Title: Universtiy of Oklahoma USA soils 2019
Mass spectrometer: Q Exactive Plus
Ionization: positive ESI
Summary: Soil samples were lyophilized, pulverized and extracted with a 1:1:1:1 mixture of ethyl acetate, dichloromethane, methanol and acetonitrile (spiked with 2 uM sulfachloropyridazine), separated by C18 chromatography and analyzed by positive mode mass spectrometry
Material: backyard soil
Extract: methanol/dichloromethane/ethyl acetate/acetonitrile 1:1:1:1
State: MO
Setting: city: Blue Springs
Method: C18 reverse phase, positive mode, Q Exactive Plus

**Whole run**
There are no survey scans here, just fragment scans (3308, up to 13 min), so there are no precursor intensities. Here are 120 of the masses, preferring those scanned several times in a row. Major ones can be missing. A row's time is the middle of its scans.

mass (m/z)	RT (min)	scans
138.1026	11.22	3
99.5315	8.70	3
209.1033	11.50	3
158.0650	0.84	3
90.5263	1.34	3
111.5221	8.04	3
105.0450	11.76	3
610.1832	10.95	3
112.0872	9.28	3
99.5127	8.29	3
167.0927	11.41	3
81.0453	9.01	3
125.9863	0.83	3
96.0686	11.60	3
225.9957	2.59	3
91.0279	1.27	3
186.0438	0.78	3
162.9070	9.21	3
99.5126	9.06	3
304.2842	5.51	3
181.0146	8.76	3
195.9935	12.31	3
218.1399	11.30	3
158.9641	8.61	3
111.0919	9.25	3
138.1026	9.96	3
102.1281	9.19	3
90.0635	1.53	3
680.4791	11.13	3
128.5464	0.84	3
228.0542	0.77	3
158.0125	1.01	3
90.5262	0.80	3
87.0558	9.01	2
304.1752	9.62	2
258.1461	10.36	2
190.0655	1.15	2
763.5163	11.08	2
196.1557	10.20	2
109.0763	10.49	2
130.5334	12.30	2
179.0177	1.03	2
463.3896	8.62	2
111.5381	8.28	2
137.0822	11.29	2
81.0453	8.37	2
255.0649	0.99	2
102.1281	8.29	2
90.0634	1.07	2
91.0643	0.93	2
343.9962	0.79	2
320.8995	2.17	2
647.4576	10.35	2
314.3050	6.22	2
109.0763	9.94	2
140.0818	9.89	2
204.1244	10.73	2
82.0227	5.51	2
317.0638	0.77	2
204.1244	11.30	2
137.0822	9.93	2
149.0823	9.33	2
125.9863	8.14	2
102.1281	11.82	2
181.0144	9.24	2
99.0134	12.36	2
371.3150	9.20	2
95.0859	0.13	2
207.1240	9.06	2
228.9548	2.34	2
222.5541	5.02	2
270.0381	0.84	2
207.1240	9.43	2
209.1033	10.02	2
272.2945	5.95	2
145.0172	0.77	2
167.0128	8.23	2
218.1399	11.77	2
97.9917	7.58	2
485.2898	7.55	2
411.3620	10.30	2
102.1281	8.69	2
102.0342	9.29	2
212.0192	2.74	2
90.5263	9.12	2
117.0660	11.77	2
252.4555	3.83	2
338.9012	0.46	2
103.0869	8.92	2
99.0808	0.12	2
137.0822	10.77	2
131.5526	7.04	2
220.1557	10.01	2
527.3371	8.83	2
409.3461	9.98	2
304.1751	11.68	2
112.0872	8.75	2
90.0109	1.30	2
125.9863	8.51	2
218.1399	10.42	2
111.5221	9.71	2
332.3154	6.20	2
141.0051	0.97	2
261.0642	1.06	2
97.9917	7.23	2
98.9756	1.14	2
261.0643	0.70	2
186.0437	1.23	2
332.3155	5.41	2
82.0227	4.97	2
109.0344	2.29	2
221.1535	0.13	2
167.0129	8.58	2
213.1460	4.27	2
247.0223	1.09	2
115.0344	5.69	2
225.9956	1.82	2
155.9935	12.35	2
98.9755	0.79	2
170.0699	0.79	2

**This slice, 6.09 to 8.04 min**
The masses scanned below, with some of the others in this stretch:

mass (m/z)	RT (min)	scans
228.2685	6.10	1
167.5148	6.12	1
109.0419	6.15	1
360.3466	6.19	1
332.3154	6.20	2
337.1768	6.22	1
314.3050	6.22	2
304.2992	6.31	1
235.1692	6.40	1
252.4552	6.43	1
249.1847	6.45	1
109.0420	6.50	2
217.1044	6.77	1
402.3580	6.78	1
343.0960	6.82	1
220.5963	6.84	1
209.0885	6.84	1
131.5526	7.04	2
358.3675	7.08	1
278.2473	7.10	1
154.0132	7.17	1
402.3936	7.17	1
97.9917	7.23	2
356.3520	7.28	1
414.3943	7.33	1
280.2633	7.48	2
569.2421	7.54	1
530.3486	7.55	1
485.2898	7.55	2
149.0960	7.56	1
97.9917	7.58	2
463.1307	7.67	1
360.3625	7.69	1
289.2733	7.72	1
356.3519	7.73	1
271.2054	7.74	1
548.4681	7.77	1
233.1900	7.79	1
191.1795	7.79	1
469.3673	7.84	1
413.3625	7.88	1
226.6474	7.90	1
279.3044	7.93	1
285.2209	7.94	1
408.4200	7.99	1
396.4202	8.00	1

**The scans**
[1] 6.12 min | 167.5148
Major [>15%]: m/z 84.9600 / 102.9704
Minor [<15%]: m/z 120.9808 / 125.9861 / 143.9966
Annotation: Reads as inorganic or metal-containing ion. Estimated probability 0.80.

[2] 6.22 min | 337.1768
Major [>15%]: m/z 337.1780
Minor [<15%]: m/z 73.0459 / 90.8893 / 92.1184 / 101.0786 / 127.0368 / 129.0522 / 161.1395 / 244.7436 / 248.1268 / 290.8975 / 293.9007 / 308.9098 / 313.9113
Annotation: Composition C20H26NaO3+; not identified further. Another ion of the same compound would help confirm this.

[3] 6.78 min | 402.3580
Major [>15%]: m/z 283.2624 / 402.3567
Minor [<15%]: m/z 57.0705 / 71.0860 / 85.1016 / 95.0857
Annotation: Composition C23H48NO4+; not identified further.

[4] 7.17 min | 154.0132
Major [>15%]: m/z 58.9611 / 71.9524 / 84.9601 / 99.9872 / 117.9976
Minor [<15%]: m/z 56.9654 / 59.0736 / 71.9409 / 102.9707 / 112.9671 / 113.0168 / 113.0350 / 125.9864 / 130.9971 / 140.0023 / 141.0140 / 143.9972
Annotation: Reads as inorganic or metal-containing ion. Estimated probability 0.80.

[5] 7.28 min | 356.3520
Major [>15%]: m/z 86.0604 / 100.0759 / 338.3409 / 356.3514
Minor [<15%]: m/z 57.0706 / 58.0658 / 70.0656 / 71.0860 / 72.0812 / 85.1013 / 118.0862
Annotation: Ion C22H46NO2+, likely [M+H]+ of C22H45NO2; structure open.

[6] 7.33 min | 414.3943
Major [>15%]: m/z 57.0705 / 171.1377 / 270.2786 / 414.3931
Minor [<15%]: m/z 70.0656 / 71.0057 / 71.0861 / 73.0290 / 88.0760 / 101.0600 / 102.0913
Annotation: Tentative composition C25H52NO3+. Estimated probability 0.53.
Peaks: m/z 57.0705 C4H9+; m/z 70.0656 C4H8N+; m/z 73.0290 C3H5O2+; m/z 88.0760 C4H10NO+; m/z 102.0913 C5H12NO+; m/z 171.1377 C10H19O2+; m/z 270.2786 C17H36NO+ (C8H16O2 lost); m/z 414.3931 C25H52NO3+ (precursor)

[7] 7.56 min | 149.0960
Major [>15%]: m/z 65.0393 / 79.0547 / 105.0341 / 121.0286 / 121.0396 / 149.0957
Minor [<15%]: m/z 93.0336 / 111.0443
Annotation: Composition C10H13O+; not identified further. Estimated probability 1.00.
Peaks: m/z 65.0393 C5H5+ (C5H8O lost); m/z 79.0547 C6H7+ (C4H6O lost); m/z 93.0336 C6H5O+ (C4H8 lost); m/z 105.0341 C7H5O+ (C3H8 lost); m/z 149.0957 C10H13O+ (precursor)
Chance of each structure for C10H12O [M+H]+: Cuminaldehyde, CC(C)c1ccc(C=O)cc1 0.25; Butyrophenone, CCCC(=O)c1ccccc1 0.05; other 0.70

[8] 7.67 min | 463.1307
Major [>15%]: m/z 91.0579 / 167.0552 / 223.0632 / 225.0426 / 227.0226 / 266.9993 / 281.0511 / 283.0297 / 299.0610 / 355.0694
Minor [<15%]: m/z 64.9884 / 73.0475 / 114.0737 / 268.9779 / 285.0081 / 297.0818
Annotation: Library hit: c1cc(N2CC(C)N(S(=O)(=O)c3cccc4c3CC(C(=O)O)C4)C(C)C2)ccc1OC(F)(F)F; C23H25F3N2O5S; [M+H-2H2O]+.
Peaks: m/z 91.0579 C4H11S+; m/z 223.0632 C14H9NO2+•; m/z 283.0297 C15H9NO3S+•; m/z 297.0818 C20H10FN2+; m/z 299.0610 C16H13NO3S+•; m/z 355.0694 C19H10F3N2O2+

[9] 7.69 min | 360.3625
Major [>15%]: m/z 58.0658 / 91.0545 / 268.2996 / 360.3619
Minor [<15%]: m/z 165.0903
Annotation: Composition C25H46N+; not identified further. Estimated probability 1.00.
Peaks: m/z 58.0658 C3H8N+; m/z 91.0545 C7H7+; m/z 268.2996 C18H38N+ (C7H8 lost); m/z 360.3619 C25H46N+ (precursor)

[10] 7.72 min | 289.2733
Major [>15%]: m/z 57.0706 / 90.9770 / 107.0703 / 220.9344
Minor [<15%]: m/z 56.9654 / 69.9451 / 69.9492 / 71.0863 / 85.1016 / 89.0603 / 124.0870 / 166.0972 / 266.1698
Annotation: Ion C17H37O3+, likely [M+H]+ of C17H36O3; structure open. Some main peaks are unassigned, so the spectrum may be mixed.

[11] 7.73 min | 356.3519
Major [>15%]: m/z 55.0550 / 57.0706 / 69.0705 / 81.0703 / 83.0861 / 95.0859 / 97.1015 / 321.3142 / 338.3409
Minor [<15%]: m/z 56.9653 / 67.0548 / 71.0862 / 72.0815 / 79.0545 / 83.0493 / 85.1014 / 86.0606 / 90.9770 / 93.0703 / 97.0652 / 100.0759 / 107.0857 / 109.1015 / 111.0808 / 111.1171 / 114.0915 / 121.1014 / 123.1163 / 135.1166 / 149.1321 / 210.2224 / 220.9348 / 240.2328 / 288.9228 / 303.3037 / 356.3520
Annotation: Composition C22H46NO2+; not identified further. Estimated probability 1.00.
Peaks: m/z 55.0550 C4H7+; m/z 57.0706 C4H9+; m/z 67.0548 C5H7+; m/z 69.0705 C5H9+; m/z 71.0862 C5H11+; m/z 81.0703 C6H9+; m/z 83.0861 C6H11+; m/z 93.0703 C7H9+; m/z 95.0859 C7H11+; m/z 97.1015 C7H13+; m/z 100.0759 C5H10NO+; m/z 107.0857 C8H11+; m/z 109.1015 C8H13+; m/z 111.1171 C8H15+; m/z 114.0915 C6H12NO+; m/z 121.1014 C9H13+; m/z 135.1166 C10H15+; m/z 356.3520 C22H46NO2+ (precursor)

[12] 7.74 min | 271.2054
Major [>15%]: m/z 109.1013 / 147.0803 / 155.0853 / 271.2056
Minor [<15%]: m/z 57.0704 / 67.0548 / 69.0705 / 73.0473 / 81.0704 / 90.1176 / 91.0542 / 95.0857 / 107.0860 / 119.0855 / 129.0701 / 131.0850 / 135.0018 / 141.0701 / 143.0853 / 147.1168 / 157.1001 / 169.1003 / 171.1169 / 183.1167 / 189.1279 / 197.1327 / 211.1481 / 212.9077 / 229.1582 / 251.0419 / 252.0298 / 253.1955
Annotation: Ion C19H27O+, likely [M+H]+ of C19H26O; structure open. Estimated probability 0.82.
Peaks: m/z 67.0548 C5H7+; m/z 69.0705 C5H9+; m/z 81.0704 C6H9+ (C13H18O lost); m/z 109.1013 C8H13+ (C11H14O lost); m/z 131.0850 C10H11+ (C9H16O lost); m/z 147.0803 C10H11O+ (C9H16 lost); m/z 155.0853 C12H11+ (C7H16O lost); m/z 171.1169 C13H15+ (C6H12O lost); m/z 183.1167 C14H15+ (C5H12O lost); m/z 189.1279 C13H17O+ (C6H10 lost); m/z 197.1327 C15H17+ (C4H10O lost); m/z 211.1481 C16H19+ (C3H8O lost); m/z 253.1955 C19H25+ (H2O lost); m/z 271.2056 C19H27O+ (precursor)
Chance of each structure for C19H26O [M+H]+: CC(C)c1ccc2c(c1)C(=O)CC1C(C)CCCC21C (in silico) 0.18; 1,1,4a-trimethyl-7-propan-2-yl-3,4-dihydro-2H-fluoren-9-ol, CC(C)c1ccc2c(c1)C(O)=C1C(C)(C)CCCC12C 0.05; other 0.77

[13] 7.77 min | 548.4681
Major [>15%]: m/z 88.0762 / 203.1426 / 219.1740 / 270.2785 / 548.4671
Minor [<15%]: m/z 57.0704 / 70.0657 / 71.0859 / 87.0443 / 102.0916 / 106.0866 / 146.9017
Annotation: Low-mass fragments fit 88.0762 C4H10NO+, 70.0657 C4H8N+. No formula scored well. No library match.

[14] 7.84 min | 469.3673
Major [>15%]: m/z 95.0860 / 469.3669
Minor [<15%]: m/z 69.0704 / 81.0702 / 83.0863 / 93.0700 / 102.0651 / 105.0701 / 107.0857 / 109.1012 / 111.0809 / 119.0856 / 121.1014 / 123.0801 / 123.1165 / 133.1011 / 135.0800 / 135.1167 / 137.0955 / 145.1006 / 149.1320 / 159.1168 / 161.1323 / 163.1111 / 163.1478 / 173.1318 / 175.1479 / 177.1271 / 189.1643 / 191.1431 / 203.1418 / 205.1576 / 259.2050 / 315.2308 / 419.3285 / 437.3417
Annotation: Ion C31H49O3+, likely [M+H]+ of C31H48O3; structure open. Estimated probability 0.81. Class: Prenol lipids.
Peaks: m/z 69.0704 C5H9+; m/z 81.0702 C6H9+; m/z 83.0863 C6H11+; m/z 93.0700 C7H9+; m/z 95.0860 C7H11+; m/z 105.0701 C8H9+; m/z 107.0857 C8H11+; m/z 109.1012 C8H13+; m/z 111.0809 C7H11O+; m/z 119.0856 C9H11+; m/z 121.1014 C9H13+; m/z 123.0801 C8H11O+; m/z 123.1165 C9H15+; m/z 133.1011 C10H13+; m/z 135.0800 C9H11O+; m/z 135.1167 C10H15+; m/z 137.0955 C9H13O+; m/z 145.1006 C11H13+; m/z 149.1320 C11H17+; m/z 159.1168 C12H15+; m/z 161.1323 C12H17+; m/z 163.1478 C12H19+; m/z 175.1479 C13H19+; m/z 177.1271 C12H17O+; m/z 189.1643 C14H21+; m/z 191.1431 C13H19O+; m/z 437.3417 C30H45O2+ (CH4O lost); m/z 469.3669 C31H49O3+ (precursor)

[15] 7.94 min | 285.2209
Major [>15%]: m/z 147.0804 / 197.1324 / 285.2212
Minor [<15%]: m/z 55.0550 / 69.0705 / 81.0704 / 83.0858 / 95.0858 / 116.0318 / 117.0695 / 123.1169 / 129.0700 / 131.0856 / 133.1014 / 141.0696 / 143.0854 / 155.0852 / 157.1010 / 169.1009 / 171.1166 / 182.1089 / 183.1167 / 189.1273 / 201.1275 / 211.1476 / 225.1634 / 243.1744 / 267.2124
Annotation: Ion C20H29O+, likely [M+H]+ of C20H28O; structure open. Estimated probability 0.81. Class: Prenol lipids.
Peaks: m/z 55.0550 C4H7+; m/z 69.0705 C5H9+; m/z 81.0704 C6H9+; m/z 83.0858 C6H11+; m/z 95.0858 C7H11+ (C13H18O lost); m/z 117.0695 C9H9+ (C11H20O lost); m/z 123.1169 C9H15+ (C11H14O lost); m/z 129.0700 C10H9+ (C10H20O lost); m/z 131.0856 C10H11+ (C10H18O lost); m/z 133.1014 C10H13+ (C10H16O lost); m/z 141.0696 C11H9+ (C9H20O lost); m/z 143.0854 C11H11+ (C9H18O lost); m/z 147.0804 C10H11O+ (C10H18 lost); m/z 155.0852 C12H11+ (C8H18O lost); m/z 157.1010 C12H13+ (C8H16O lost); m/z 169.1009 C13H13+ (C7H16O lost); m/z 171.1166 C13H15+ (C7H14O lost); m/z 183.1167 C14H15+ (C6H14O lost); m/z 189.1273 C13H17O+ (C7H12 lost); m/z 197.1324 C15H17+ (C5H12O lost); m/z 201.1275 C14H17O+ (C6H12 lost); m/z 225.1634 C17H21+ (C3H8O lost); m/z 243.1744 C17H23O+ (C3H6 lost); m/z 267.2124 C20H27+ (H2O lost); m/z 285.2212 C20H29O+ (precursor)
Chance of each structure for C20H28O [M+H]+: 7-Dehydroabietanone, CC(C)c1ccc2c(c1)C(=O)CC1C(C)(C)CCCC21C 0.49; other 0.51

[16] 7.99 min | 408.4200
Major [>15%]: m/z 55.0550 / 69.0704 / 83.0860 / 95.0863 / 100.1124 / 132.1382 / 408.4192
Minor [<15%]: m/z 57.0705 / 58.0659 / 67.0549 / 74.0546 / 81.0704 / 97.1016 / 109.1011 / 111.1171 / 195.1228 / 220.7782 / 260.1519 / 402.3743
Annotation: Tentative composition C27H54NO+. Estimated probability 0.51.
Peaks: m/z 55.0550 C4H7+; m/z 57.0705 C4H9+; m/z 58.0659 C3H8N+; m/z 67.0549 C5H7+; m/z 69.0704 C5H9+; m/z 81.0704 C6H9+; m/z 83.0860 C6H11+; m/z 95.0863 C7H11+; m/z 97.1016 C7H13+; m/z 100.1124 C6H14N+; m/z 109.1011 C8H13+; m/z 111.1171 C8H15+; m/z 132.1382 C7H18NO+; m/z 408.4192 C27H54NO+ (precursor)

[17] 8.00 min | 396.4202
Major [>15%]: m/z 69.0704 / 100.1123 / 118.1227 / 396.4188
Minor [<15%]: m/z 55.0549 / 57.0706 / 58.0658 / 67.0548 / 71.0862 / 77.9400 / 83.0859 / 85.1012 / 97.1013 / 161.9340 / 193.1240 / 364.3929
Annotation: Composition C26H54NO+; not identified further. Estimated probability 0.95. Class: Prenol lipids.
Peaks: m/z 55.0549 C4H7+; m/z 57.0706 C4H9+; m/z 58.0658 C3H8N+; m/z 67.0548 C5H7+; m/z 69.0704 C5H9+; m/z 71.0862 C5H11+; m/z 83.0859 C6H11+; m/z 85.1012 C6H13+; m/z 97.1013 C7H13+; m/z 100.1123 C6H14N+; m/z 118.1227 C6H16NO+; m/z 396.4188 C26H54NO+ (precursor)

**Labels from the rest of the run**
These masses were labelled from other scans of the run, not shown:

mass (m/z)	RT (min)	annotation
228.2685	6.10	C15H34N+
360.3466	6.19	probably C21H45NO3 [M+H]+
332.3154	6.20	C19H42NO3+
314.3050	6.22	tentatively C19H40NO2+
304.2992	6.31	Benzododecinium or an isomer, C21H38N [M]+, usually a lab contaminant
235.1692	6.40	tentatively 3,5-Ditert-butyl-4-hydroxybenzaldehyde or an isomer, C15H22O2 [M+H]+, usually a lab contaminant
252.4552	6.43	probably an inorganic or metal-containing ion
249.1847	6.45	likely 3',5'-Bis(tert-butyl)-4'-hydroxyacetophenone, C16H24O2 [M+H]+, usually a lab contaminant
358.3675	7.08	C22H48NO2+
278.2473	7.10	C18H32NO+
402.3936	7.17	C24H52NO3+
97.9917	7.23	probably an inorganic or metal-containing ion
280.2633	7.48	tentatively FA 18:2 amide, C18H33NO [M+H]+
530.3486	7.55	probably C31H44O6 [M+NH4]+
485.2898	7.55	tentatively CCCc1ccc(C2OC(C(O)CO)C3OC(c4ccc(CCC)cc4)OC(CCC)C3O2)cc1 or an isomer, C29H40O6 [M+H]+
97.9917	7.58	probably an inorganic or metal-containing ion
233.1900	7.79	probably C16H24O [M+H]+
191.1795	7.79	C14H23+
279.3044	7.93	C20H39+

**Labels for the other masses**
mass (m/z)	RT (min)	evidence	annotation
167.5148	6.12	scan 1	probably an inorganic or metal-containing ion
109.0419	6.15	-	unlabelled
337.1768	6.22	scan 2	probably C20H26NaO3+
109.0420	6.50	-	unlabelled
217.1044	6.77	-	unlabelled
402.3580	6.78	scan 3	probably C23H48NO4+
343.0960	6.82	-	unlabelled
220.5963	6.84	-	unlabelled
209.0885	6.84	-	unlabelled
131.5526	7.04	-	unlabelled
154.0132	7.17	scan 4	probably an inorganic or metal-containing ion
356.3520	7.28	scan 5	probably C22H45NO2 [M+H]+
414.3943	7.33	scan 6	tentatively C25H52NO3+
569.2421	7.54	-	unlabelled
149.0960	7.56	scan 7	C10H13O+
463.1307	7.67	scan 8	putatively CC1CN(c2ccc(OC(F)(F)F)cc2)CC(C)N1S(=O)(=O)c1cccc2c1CC(C(=O)O)C2, C23H25F3N2O5S [M+H-2H2O]+
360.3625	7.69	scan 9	C25H46N+
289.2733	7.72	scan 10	probably C17H36O3 [M+H]+ (the spectrum may be mixed)
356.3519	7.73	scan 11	C22H46NO2+
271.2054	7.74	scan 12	probably C19H26O [M+H]+
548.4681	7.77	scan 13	unlabelled
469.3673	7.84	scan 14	probably C31H48O3 [M+H]+
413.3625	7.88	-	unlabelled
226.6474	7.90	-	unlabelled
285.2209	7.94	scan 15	probably C20H28O [M+H]+
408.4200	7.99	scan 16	tentatively C27H54NO+
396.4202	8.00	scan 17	C26H54NO+